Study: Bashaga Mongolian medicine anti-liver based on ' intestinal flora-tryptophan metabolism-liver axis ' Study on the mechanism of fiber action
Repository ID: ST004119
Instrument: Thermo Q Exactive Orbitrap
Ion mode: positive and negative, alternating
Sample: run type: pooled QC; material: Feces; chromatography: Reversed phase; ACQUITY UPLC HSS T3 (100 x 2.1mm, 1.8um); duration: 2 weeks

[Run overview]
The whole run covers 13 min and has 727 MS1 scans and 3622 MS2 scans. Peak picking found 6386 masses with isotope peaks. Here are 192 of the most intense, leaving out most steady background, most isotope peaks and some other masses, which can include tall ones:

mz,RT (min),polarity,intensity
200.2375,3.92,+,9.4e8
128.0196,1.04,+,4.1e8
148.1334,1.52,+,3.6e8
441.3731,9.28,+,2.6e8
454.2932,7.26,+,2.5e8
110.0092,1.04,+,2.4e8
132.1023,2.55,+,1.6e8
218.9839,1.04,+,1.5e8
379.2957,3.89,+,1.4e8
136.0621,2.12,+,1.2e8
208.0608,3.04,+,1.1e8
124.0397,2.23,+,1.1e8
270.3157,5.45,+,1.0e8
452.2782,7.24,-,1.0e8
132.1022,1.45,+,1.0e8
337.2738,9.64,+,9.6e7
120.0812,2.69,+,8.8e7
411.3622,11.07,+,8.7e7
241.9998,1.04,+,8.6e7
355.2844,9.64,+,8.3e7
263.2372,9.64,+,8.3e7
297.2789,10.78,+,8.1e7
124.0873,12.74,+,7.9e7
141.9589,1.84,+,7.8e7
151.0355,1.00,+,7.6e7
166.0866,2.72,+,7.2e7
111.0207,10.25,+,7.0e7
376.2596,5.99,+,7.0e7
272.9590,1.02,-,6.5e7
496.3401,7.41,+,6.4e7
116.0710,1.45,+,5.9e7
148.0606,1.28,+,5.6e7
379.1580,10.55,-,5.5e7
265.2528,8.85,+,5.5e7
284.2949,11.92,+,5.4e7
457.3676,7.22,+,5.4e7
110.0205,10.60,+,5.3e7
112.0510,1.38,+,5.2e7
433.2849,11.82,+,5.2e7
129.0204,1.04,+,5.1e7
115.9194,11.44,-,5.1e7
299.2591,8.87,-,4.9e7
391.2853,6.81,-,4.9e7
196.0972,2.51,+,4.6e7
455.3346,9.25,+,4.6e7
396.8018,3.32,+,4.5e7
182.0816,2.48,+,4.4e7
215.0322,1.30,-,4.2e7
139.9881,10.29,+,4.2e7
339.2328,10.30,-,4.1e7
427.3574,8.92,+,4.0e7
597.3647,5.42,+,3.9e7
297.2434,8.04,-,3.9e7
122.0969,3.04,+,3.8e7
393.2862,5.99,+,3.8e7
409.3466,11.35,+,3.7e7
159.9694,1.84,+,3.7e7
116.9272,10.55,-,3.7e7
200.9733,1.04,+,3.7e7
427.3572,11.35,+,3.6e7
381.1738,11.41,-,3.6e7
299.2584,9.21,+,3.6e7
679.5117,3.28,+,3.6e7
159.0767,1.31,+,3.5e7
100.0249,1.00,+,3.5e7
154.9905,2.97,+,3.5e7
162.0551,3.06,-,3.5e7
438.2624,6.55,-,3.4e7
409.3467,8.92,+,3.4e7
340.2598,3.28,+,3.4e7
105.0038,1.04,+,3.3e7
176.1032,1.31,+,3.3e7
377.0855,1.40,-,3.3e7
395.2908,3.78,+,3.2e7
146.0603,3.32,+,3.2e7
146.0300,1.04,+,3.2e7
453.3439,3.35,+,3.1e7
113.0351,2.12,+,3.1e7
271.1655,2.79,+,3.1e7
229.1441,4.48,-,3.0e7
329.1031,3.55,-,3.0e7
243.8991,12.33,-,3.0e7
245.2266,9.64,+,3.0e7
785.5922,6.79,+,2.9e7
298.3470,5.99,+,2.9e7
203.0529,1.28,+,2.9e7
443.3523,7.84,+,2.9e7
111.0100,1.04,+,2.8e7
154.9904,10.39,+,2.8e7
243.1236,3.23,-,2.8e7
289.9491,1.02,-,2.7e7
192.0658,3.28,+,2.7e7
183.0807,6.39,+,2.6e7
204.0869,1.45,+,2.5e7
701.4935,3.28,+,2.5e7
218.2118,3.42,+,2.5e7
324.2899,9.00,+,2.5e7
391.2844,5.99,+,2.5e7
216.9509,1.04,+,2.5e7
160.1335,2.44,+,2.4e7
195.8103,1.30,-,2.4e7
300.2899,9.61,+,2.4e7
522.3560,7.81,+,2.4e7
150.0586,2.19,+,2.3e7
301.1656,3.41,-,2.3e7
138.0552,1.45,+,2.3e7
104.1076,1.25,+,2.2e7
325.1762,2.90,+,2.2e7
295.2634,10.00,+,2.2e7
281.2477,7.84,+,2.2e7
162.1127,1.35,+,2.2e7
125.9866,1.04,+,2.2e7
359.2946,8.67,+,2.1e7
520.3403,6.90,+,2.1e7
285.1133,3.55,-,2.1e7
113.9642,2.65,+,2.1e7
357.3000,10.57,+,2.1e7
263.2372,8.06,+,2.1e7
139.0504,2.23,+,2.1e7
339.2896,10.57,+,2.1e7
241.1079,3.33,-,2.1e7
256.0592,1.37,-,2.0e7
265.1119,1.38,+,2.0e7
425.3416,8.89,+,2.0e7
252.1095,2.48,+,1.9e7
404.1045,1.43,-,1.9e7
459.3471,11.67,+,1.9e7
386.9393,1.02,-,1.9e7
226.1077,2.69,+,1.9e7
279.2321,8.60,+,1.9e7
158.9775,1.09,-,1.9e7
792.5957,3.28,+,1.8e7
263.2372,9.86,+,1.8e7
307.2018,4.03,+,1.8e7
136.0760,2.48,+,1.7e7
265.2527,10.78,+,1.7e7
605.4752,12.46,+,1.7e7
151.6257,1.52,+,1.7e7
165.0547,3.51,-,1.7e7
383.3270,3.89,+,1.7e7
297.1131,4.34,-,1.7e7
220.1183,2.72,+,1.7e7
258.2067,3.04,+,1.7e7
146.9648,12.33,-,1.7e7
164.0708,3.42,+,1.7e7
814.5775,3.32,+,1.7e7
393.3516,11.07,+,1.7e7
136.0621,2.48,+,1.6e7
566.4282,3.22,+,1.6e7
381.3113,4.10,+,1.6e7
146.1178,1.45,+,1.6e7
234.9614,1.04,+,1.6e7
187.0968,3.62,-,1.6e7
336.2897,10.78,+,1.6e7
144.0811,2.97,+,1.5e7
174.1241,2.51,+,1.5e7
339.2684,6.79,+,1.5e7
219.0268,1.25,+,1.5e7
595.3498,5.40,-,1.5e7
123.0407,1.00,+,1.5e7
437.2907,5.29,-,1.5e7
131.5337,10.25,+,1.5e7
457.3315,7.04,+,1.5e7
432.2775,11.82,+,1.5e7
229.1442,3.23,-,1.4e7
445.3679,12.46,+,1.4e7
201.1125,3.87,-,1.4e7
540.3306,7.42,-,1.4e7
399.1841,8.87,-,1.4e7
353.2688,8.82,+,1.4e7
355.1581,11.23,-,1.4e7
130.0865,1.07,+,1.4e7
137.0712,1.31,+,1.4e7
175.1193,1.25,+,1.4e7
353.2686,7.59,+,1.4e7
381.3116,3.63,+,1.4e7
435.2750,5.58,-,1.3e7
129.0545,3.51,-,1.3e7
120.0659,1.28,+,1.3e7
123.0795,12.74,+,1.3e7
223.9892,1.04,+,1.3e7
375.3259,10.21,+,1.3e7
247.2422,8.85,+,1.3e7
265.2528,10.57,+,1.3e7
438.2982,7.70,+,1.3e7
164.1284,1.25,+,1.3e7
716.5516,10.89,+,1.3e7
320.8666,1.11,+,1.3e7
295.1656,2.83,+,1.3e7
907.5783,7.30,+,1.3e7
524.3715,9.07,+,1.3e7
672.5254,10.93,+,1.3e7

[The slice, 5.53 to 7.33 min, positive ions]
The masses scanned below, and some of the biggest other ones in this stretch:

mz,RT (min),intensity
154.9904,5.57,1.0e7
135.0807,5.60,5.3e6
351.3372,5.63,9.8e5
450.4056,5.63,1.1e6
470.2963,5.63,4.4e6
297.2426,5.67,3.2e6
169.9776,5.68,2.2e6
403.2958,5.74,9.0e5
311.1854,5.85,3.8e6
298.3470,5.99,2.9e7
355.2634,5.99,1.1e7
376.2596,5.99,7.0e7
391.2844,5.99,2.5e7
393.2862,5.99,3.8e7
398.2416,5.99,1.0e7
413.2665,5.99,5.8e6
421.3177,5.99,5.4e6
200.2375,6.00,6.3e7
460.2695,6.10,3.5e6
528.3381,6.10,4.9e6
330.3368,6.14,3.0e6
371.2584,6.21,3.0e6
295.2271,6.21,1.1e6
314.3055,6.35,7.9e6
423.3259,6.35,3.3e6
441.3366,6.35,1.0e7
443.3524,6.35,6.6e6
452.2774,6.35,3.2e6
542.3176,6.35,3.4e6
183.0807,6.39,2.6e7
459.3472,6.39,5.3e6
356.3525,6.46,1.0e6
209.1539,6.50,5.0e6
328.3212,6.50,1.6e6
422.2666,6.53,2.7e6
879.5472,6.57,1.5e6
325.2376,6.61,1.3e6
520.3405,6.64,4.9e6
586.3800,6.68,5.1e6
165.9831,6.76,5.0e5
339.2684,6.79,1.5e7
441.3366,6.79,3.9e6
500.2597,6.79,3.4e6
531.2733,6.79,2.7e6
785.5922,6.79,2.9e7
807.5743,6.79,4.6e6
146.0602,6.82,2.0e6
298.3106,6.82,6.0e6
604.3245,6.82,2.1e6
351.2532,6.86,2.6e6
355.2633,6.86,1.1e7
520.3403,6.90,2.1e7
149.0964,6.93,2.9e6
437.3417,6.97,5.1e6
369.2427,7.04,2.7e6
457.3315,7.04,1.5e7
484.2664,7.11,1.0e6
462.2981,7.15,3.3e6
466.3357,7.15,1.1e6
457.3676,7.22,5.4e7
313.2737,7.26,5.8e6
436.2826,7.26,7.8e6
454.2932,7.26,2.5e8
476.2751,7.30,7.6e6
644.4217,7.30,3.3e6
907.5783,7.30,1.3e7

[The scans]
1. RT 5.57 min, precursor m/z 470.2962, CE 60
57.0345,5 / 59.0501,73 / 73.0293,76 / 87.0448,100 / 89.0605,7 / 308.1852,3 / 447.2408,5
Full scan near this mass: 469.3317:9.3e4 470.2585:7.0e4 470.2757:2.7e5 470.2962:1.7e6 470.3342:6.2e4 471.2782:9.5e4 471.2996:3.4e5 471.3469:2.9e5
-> Best ion formula, uncertain: C21H44NO10+. (p = 0.57).
Fragment ions: 57.0345 C3H5O+; 59.0501 C3H7O+; 73.0293 C3H5O2+; 87.0448 C4H7O2+; 89.0605 C4H9O2+

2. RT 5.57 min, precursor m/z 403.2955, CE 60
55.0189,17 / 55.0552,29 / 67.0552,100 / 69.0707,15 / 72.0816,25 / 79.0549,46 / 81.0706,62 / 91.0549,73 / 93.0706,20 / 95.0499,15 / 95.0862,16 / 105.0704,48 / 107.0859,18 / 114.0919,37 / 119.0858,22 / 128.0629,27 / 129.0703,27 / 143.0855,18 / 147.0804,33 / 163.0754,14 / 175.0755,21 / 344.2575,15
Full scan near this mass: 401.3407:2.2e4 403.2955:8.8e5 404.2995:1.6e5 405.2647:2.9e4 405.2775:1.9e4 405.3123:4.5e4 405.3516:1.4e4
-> Best ion formula, uncertain: C24H39N2O3+. This ion alone may not settle the call. (p = 0.81).
Fragment ions: 55.0189 C3H3O+; 55.0552 C4H7+; 67.0552 C5H7+; 69.0707 C5H9+; 72.0816 C4H10N+; 79.0549 C6H7+; 81.0706 C6H9+; 91.0549 C7H7+; 93.0706 C7H9+; 95.0499 C6H7O+; 95.0862 C7H11+; 105.0704 C8H9+; 107.0859 C8H11+; 114.0919 C6H12NO+; 119.0858 C9H11+; 128.0629 C10H8+•; 129.0703 C10H9+; 143.0855 C11H11+; 147.0804 C10H11O+; 163.0754 C10H11O2+; 175.0755 C11H11O2+

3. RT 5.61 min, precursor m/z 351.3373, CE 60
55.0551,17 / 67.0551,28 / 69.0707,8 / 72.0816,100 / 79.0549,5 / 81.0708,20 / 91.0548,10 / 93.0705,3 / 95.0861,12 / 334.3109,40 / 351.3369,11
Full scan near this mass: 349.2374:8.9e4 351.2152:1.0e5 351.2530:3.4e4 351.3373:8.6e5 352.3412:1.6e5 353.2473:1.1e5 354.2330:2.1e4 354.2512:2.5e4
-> A weak lead: FA 18:2 amide of putrescine, C22H42N2O, [M+H]+. (p = 0.65).
Fragment ions: 55.0551 C4H7+; 67.0551 C5H7+; 69.0707 C5H9+; 72.0816 C4H10N+; 79.0549 C6H7+; 81.0708 C6H9+; 91.0548 C7H7+; 95.0861 C7H11+; 351.3369 C22H43N2O+ precursor

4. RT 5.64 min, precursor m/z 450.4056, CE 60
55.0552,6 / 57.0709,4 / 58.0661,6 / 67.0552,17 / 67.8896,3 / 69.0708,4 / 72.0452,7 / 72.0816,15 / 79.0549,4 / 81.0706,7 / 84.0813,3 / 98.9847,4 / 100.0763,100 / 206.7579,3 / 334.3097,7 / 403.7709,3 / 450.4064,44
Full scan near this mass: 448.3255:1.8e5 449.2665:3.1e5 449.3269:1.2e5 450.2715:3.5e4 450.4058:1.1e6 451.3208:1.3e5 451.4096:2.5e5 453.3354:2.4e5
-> Likely formula C27H51N3O2 ([M+H]+, ion C27H52N3O2+). (p = 0.90).
Fragment ions: 55.0552 C4H7+; 58.0661 C3H8N+; 67.0552 C5H7+; 69.0708 C5H9+; 72.0452 C3H6NO+; 72.0816 C4H10N+; 81.0706 C6H9+; 100.0763 C5H10NO+; 450.4064 C27H52N3O2+ precursor
Ranked candidates for C27H51N3O2 [M+H]+: 17% CCCCCC=CCC=CCCCCCCCC(=O)NCCCCNCCCNC(C)=O (in silico); 83% something else

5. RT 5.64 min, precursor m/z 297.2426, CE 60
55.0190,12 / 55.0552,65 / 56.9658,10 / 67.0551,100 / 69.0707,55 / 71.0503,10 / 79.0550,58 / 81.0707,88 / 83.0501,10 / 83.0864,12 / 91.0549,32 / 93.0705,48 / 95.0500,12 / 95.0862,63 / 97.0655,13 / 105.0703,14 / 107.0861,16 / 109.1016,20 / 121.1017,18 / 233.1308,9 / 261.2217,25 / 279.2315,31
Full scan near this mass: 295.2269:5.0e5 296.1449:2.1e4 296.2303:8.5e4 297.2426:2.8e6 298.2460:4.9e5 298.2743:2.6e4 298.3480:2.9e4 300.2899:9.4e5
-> A weak lead: FA 18:2;O, C18H32O3, [M+H]+. (p = 0.66).
Fragment ions: 55.0190 C3H3O+; 55.0552 C4H7+; 67.0551 C5H7+; 69.0707 C5H9+; 71.0503 C4H7O+; 79.0550 C6H7+; 81.0707 C6H9+; 83.0501 C5H7O+; 83.0864 C6H11+; 91.0549 C7H7+; 93.0705 C7H9+; 95.0500 C6H7O+; 95.0862 C7H11+; 97.0655 C6H9O+; 105.0703 C8H9+; 107.0861 C8H11+; 109.1016 C8H13+; 121.1017 C9H13+; 261.2217 C18H29O+ (loss of 2 H2O)

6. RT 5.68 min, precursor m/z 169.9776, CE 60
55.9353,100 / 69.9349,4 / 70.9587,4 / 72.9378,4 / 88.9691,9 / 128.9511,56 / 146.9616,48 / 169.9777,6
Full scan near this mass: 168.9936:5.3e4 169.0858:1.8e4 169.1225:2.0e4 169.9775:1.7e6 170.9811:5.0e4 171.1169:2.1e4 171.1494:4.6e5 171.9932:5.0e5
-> Reads as inorganic or metal-containing ion. (p = 0.80)

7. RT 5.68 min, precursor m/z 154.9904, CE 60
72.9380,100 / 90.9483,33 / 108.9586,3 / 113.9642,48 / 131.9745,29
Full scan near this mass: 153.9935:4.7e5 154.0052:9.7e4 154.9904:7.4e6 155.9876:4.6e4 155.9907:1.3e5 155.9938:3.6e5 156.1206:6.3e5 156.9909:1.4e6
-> Reads as inorganic or metal-containing ion. (p = 0.80)

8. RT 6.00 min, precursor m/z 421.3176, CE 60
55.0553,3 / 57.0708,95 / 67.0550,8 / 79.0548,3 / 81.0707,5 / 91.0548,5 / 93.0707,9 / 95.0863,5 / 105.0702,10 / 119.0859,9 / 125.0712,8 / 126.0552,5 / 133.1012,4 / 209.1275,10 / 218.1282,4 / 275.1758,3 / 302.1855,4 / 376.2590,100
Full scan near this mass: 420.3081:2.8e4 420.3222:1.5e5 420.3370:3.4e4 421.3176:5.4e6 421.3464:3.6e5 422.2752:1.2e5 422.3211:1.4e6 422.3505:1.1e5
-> Best ion formula, uncertain: C23H41N4O3+.

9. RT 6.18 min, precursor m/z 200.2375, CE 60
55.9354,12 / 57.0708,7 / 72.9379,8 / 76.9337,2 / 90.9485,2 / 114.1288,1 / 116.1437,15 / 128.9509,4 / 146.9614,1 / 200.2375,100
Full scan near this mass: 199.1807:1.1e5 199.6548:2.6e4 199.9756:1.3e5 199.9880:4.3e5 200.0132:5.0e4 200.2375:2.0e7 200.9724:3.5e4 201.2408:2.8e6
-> The ion is C13H30N+.

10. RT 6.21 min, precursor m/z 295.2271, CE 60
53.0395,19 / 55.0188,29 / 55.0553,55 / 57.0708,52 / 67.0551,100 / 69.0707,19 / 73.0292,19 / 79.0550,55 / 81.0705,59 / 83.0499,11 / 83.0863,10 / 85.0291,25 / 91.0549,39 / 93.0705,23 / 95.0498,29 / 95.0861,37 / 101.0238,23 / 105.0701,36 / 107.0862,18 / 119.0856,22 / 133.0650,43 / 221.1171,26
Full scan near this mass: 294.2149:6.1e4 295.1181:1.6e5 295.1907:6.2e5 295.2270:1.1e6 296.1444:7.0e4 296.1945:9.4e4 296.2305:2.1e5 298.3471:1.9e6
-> Likely formula C18H30O3 ([M+H]+, ion C18H31O3+). (p = 0.71).
Fragment ions: 53.0395 C4H5+; 55.0188 C3H3O+; 55.0553 C4H7+; 57.0708 C4H9+; 67.0551 C5H7+; 69.0707 C5H9+; 73.0292 C3H5O2+; 79.0550 C6H7+; 81.0705 C6H9+; 83.0499 C5H7O+; 83.0863 C6H11+; 85.0291 C4H5O2+; 91.0549 C7H7+; 93.0705 C7H9+; 95.0498 C6H7O+; 95.0861 C7H11+; 101.0238 C4H5O3+; 105.0701 C8H9+; 107.0862 C8H11+; 119.0856 C9H11+; 133.0650 C9H9O+

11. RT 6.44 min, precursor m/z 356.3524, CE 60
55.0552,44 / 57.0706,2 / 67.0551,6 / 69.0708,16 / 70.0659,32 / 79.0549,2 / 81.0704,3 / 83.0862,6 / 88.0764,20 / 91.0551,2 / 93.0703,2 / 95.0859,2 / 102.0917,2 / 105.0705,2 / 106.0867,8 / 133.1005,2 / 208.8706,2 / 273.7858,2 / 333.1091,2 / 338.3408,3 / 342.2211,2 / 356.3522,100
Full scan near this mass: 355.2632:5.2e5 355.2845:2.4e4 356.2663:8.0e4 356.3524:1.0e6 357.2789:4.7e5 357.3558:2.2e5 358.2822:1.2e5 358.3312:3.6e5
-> [M+H]+ of C22H45NO2; a weak lead is n-oleyldiethanolamine, CCCCCCCCC=CCCCCCCCCN(CCO)CCO or something close to it. (p = 0.69).
Fragment ions: 55.0552 C4H7+; 57.0706 C4H9+; 67.0551 C5H7+; 69.0708 C5H9+; 70.0659 C4H8N+; 79.0549 C6H7+; 81.0704 C6H9+; 83.0862 C6H11+; 88.0764 C4H10NO+; 91.0551 C7H7+; 93.0703 C7H9+; 95.0859 C7H11+; 102.0917 C5H12NO+; 105.0705 C8H9+; 106.0867 C4H12NO2+; 356.3522 C22H46NO2+ precursor

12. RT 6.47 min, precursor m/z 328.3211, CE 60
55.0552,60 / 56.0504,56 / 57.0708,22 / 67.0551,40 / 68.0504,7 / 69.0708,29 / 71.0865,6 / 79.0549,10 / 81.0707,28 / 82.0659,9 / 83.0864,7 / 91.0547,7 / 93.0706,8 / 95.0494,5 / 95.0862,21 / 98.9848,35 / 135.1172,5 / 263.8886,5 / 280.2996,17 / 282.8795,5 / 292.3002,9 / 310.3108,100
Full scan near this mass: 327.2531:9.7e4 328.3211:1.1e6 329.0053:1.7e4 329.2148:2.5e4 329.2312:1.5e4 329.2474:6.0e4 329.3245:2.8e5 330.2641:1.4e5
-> Likely formula C20H41NO2 ([M+H]+, ion C20H42NO2+). (p = 0.94).
Fragment ions: 55.0552 C4H7+; 56.0504 C3H6N+; 57.0708 C4H9+; 67.0551 C5H7+; 68.0504 C4H6N+; 69.0708 C5H9+; 71.0865 C5H11+; 79.0549 C6H7+; 81.0707 C6H9+; 82.0659 C5H8N+; 83.0864 C6H11+; 91.0547 C7H7+; 93.0706 C7H9+; 95.0494 C6H7O+; 95.0862 C7H11+; 135.1172 C10H15+

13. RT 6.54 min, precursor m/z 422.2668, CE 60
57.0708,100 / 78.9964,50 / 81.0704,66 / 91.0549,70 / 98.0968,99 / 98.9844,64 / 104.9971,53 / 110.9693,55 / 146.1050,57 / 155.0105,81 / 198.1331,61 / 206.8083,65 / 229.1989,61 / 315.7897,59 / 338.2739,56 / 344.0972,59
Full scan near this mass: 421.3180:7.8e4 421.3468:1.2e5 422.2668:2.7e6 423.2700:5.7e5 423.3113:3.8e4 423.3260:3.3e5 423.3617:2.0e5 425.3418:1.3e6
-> Best ion formula, uncertain: C20H41NO6P+. (p = 0.71).
Fragment ions: 57.0708 C4H9+; 81.0704 C6H9+; 91.0549 C7H7+; 98.0968 C6H12N+; 98.9844 H4O4P+; 155.0105 C3H8O5P+

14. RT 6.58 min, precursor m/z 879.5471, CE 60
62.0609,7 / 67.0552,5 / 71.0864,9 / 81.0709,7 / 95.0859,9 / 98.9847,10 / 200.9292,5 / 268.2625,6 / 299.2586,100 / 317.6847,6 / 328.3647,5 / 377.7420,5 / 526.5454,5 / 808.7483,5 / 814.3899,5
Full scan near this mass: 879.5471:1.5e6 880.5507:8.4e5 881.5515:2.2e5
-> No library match. No confident formula. By mass alone: 95.0859 C7H11+, 71.0864 C5H11+, 62.0609 C2H8NO+.

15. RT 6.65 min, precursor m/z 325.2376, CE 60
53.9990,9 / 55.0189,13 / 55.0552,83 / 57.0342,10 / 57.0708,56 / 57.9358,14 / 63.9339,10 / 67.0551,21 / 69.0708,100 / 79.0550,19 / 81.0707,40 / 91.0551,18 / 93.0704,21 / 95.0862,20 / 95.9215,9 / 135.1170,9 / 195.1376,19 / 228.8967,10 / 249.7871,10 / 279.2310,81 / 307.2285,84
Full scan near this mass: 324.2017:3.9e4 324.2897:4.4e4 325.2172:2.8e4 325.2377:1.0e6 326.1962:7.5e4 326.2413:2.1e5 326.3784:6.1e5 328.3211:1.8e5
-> Likely formula C19H32O4 ([M+H]+, ion C19H33O4+). (p = 0.85).
Fragment ions: 55.0189 C3H3O+; 55.0552 C4H7+; 57.0342 C3H5O+; 57.0708 C4H9+; 67.0551 C5H7+; 69.0708 C5H9+; 79.0550 C6H7+; 81.0707 C6H9+; 91.0551 C7H7+; 93.0704 C7H9+; 95.0862 C7H11+; 135.1170 C10H15+; 307.2285 C19H31O3+ (loss of H2O)

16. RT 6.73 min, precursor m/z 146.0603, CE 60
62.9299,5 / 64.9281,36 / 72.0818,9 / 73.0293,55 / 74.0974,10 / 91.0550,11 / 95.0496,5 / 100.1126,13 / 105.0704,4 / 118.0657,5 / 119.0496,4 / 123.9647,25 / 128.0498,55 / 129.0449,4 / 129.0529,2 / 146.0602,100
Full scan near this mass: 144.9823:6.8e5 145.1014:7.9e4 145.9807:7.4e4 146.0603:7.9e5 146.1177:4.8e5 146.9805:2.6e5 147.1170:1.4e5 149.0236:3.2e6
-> The ion is C9H8NO+.

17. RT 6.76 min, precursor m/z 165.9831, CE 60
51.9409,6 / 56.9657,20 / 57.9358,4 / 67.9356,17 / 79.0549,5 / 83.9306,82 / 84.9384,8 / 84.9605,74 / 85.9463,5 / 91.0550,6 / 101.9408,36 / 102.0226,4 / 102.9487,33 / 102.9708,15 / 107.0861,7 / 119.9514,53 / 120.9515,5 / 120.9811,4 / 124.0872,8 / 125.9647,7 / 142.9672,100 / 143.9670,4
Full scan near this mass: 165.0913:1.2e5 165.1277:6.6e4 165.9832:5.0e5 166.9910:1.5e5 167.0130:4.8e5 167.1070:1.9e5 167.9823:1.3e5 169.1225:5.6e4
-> Reads as inorganic or metal-containing ion. (p = 0.80)

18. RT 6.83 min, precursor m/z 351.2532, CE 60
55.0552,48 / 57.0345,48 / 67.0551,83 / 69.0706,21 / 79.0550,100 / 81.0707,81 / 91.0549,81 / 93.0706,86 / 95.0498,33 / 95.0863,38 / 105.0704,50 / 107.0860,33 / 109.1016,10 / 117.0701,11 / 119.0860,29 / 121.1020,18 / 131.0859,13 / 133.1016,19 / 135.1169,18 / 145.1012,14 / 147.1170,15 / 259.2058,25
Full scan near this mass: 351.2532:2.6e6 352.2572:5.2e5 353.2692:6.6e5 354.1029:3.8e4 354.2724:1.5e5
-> Likely formula C21H34O4 ([M+H]+, ion C21H35O4+). (p = 0.83).
Fragment ions: 55.0552 C4H7+; 57.0345 C3H5O+; 67.0551 C5H7+; 69.0706 C5H9+; 79.0550 C6H7+; 81.0707 C6H9+; 91.0549 C7H7+; 93.0706 C7H9+; 95.0498 C6H7O+; 95.0863 C7H11+; 105.0704 C8H9+; 107.0860 C8H11+; 109.1016 C8H13+; 117.0701 C9H9+; 119.0860 C9H11+; 121.1020 C9H13+; 131.0859 C10H11+; 133.1016 C10H13+; 135.1169 C10H15+; 145.1012 C11H13+; 147.1170 C11H15+

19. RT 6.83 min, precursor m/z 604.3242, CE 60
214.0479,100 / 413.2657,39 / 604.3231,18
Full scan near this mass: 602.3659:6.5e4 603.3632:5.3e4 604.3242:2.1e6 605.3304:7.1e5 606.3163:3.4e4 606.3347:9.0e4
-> Best ion formula, uncertain: C34H47NNaO7+. (p = 0.64).
Fragment ions: 214.0479 C10H9NNaO3+; 604.3231 C34H47NNaO7+ precursor
Ranked candidates for C34H47NO7 [M+Na]+: 23% CC(CCC(=O)O)C1CCC2C3C(O)CC4CC(OC(=O)CC5C(=O)Nc6ccccc65)CCC4(C)C3CC(O)C12C (in silico); 77% something else

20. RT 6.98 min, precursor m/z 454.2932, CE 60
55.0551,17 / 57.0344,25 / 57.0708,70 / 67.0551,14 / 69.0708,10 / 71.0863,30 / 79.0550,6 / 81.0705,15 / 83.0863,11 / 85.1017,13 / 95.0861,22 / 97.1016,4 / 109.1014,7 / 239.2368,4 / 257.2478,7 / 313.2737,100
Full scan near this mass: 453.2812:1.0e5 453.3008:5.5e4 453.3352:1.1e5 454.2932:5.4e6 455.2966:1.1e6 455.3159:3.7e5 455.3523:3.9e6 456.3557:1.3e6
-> [M+H]+ of LPE 16:0, C21H44NO7P (rule-based lipid annotation). Branching and the place of the chain on the backbone are not determined.
Fragment ions: 55.0551 C4H7+; 57.0344 C3H5O+; 57.0708 C4H9+; 67.0551 C5H7+; 69.0708 C5H9+; 71.0863 C5H11+; 79.0550 C6H7+; 81.0705 C6H9+; 83.0863 C6H11+; 85.1017 C6H13+; 95.0861 C7H11+; 97.1016 C7H13+; 109.1014 C8H13+

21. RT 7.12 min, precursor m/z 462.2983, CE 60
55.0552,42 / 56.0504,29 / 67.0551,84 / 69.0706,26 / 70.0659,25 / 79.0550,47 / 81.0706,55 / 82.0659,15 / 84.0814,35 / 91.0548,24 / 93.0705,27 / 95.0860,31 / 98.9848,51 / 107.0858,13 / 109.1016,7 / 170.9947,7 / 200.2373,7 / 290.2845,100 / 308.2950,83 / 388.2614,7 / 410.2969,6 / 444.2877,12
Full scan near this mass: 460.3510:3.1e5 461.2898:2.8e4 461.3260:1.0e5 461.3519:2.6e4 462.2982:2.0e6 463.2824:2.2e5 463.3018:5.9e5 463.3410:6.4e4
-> The ion is C23H45NO6P+. (p = 0.96). Class: Glycerophospholipids.
Fragment ions: 55.0552 C4H7+; 56.0504 C3H6N+; 67.0551 C5H7+; 69.0706 C5H9+; 70.0659 C4H8N+; 79.0550 C6H7+; 81.0706 C6H9+; 82.0659 C5H8N+; 84.0814 C5H10N+; 91.0548 C7H7+; 93.0705 C7H9+; 95.0860 C7H11+; 98.9848 H4O4P+; 107.0858 C8H11+; 109.1016 C8H13+

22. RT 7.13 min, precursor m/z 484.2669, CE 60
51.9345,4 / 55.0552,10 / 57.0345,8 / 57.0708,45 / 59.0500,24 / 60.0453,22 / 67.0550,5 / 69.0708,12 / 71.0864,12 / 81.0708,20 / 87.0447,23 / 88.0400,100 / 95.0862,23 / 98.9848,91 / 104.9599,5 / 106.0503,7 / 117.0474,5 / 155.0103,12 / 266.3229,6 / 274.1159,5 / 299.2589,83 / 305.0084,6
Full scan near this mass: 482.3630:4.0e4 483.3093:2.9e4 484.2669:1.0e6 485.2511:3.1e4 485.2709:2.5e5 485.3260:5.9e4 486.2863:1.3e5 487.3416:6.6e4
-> A weak lead: LPS 15:0, C21H42NO9P, [M+H]+. (p = 0.58).
Fragment ions: 55.0552 C4H7+; 57.0345 C3H5O+; 57.0708 C4H9+; 59.0500 C3H7O+; 60.0453 C2H6NO+; 67.0550 C5H7+; 69.0708 C5H9+; 71.0864 C5H11+; 81.0708 C6H9+; 87.0447 C4H7O2+; 88.0400 C3H6NO2+; 95.0862 C7H11+; 98.9848 H4O4P+; 106.0503 C3H8NO3+; 155.0103 C3H8O5P+; 299.2589 C18H35O3+

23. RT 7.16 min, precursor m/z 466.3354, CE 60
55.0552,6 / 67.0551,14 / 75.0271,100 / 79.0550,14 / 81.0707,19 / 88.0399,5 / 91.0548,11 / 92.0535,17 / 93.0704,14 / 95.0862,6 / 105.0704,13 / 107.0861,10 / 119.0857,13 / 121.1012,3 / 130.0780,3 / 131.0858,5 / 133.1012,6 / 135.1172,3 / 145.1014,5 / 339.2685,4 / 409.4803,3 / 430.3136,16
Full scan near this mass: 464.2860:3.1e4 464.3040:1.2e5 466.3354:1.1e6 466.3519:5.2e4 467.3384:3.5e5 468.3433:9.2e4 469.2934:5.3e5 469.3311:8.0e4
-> [M+H]+ of C27H47NO3S; a weak lead is CSCCNC(=O)CCC(C)C1CCC2C3CCC4CC(O)CCC4(C)C3CC(O)C12C or something close to it. (p = 0.51).
Fragment ions: 55.0552 C4H7+; 67.0551 C5H7+; 75.0271 C3H7S+; 79.0550 C6H7+; 81.0707 C6H9+; 88.0399 C3H6NO2+; 91.0548 C7H7+; 92.0535 C3H10NS+; 93.0704 C7H9+; 95.0862 C7H11+; 105.0704 C8H9+; 107.0861 C8H11+; 119.0857 C9H11+; 131.0858 C10H11+; 133.1012 C10H13+; 145.1014 C11H13+
Ranked candidates for C27H47NO3S [M+H]+: 49% CSCCNC(=O)CCC(C)C1CCC2C3CCC4CC(O)CCC4(C)C3CC(O)C12C; 7% CSCCNC(=O)CCC(C)C1CCC2C3C(O)CC4CC(O)CCC4(C)C3CCC12C; 4% CSCCNC(=O)CCC(C)C1CCC2C3C(O)CC4CCCCC4(C)C3CC(O)C12C (in silico); 40% something else

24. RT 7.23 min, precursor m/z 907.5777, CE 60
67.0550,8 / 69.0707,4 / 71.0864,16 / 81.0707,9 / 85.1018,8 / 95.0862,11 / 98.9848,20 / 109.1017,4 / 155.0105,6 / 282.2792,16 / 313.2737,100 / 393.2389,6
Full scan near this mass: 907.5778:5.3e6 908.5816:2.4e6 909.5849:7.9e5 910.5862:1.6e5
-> This mass peaks at the same time as that of scan 20, and together they fit one molecule, C21H44NO7P, as [M+H]+ there and [2M+H]+ here. That would make the ion C42H89N2O14P2+.

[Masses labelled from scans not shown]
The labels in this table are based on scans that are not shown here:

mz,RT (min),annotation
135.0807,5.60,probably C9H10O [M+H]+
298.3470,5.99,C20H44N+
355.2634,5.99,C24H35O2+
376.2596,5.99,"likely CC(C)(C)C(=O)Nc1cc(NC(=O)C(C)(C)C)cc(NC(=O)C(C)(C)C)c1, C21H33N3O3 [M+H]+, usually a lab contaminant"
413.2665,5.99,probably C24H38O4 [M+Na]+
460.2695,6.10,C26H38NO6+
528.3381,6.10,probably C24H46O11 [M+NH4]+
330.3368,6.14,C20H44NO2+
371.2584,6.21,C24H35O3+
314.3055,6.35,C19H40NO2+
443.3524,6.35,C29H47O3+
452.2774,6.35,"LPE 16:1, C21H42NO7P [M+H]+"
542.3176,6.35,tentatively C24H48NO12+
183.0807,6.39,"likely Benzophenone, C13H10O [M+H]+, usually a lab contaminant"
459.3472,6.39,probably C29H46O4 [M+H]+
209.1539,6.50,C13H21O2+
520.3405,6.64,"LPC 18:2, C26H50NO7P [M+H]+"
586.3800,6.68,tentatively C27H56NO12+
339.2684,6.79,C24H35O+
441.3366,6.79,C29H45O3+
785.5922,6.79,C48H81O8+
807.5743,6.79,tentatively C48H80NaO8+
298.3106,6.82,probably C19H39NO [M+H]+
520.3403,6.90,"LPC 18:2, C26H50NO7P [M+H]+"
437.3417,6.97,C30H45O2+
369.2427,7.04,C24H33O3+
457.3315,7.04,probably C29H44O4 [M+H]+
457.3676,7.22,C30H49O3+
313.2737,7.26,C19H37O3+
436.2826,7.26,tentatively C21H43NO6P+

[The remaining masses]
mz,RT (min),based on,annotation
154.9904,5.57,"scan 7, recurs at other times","probably an inorganic or metal-containing ion (perhaps background, or a peak's tail)"
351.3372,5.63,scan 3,"tentatively FA 18:2 amide of putrescine, C22H42N2O [M+H]+"
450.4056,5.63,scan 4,probably C27H51N3O2 [M+H]+
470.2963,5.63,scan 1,tentatively C21H44NO10+
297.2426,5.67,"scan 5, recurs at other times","tentatively FA 18:2;O, C18H32O3 [M+H]+ (perhaps background, or a peak's tail)"
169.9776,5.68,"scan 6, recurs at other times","probably an inorganic or metal-containing ion (perhaps background, or a peak's tail)"
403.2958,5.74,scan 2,tentatively C24H39N2O3+
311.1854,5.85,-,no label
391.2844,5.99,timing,probably [M+H]+ of the molecule that gives 413.2665 (C24H38O4)
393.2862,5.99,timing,"probably [M+NH4]+ of the molecule that gives 376.2596 (C21H33N3O3), usually a lab contaminant"
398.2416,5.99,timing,"probably [M+Na]+ of the molecule that gives 376.2596 (C21H33N3O3), usually a lab contaminant"
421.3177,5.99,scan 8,tentatively C23H41N4O3+
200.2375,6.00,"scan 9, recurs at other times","probably C13H30N+ (perhaps background, or a peak's tail)"
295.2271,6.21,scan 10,probably C18H30O3 [M+H]+
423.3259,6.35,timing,probably [M+H-2H2O]+ of the molecule that gives 459.3472 (C29H46O4)
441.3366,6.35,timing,probably [M+H-H2O]+ of the molecule that gives 459.3472 (C29H46O4)
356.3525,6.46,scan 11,"tentatively n-oleyldiethanolamine or an isomer, C22H45NO2 [M+H]+, usually a lab contaminant"
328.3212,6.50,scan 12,probably C20H41NO2 [M+H]+
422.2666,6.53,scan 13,tentatively C20H41NO6P+
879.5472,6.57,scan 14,no label
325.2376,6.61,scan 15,probably C19H32O4 [M+H]+
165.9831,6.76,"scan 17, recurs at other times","probably an inorganic or metal-containing ion (perhaps background, or a peak's tail)"
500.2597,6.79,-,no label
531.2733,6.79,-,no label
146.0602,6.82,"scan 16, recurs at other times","probably C9H8NO+ (perhaps background, or a peak's tail)"
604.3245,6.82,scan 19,tentatively C34H47NNaO7+
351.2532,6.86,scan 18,probably C21H34O4 [M+H]+
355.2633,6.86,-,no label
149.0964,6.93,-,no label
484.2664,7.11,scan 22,"tentatively LPS 15:0, C21H42NO9P [M+H]+"
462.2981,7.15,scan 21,C23H45NO6P+
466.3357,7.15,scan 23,"tentatively CSCCNC(=O)CCC(C)C1CCC2C3CCC4CC(O)CCC4(C)C3CC(O)C12C or an isomer, C27H47NO3S [M+H]+"
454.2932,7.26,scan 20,"LPE 16:0, C21H44NO7P [M+H]+"
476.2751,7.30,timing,probably [M+Na]+ of the molecule that gives 454.2932 (LPE 16:0)
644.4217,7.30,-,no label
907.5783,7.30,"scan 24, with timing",probably [2M+H]+ of the molecule that gives 454.2932 (LPE 16:0)

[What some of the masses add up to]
- At 5.99 min, 3 masses probably come from one molecule, likely CC(C)(C)C(=O)Nc1cc(NC(=O)C(C)(C)C)cc(NC(=O)C(C)(C)C)c1 (C21H33N3O3), usually a lab contaminant: 376.2596 [M+H]+, 398.2416 [M+Na]+ and 393.2862 [M+NH4]+.
- At 5.99 min, 2 masses probably come from one molecule, C24H38O4: 413.2665 [M+Na]+ and 391.2844 [M+H]+.
- At 6.39 min, 3 masses probably come from one molecule, C29H46O4: 459.3472 [M+H]+, 441.3366 [M+H-H2O]+ and 423.3259 [M+H-2H2O]+.
- At 7.26 min, 3 masses probably come from one molecule, LPE 16:0 (C21H44NO7P): 454.2932 [M+H]+, 476.2751 [M+Na]+ and 907.5783 [2M+H]+.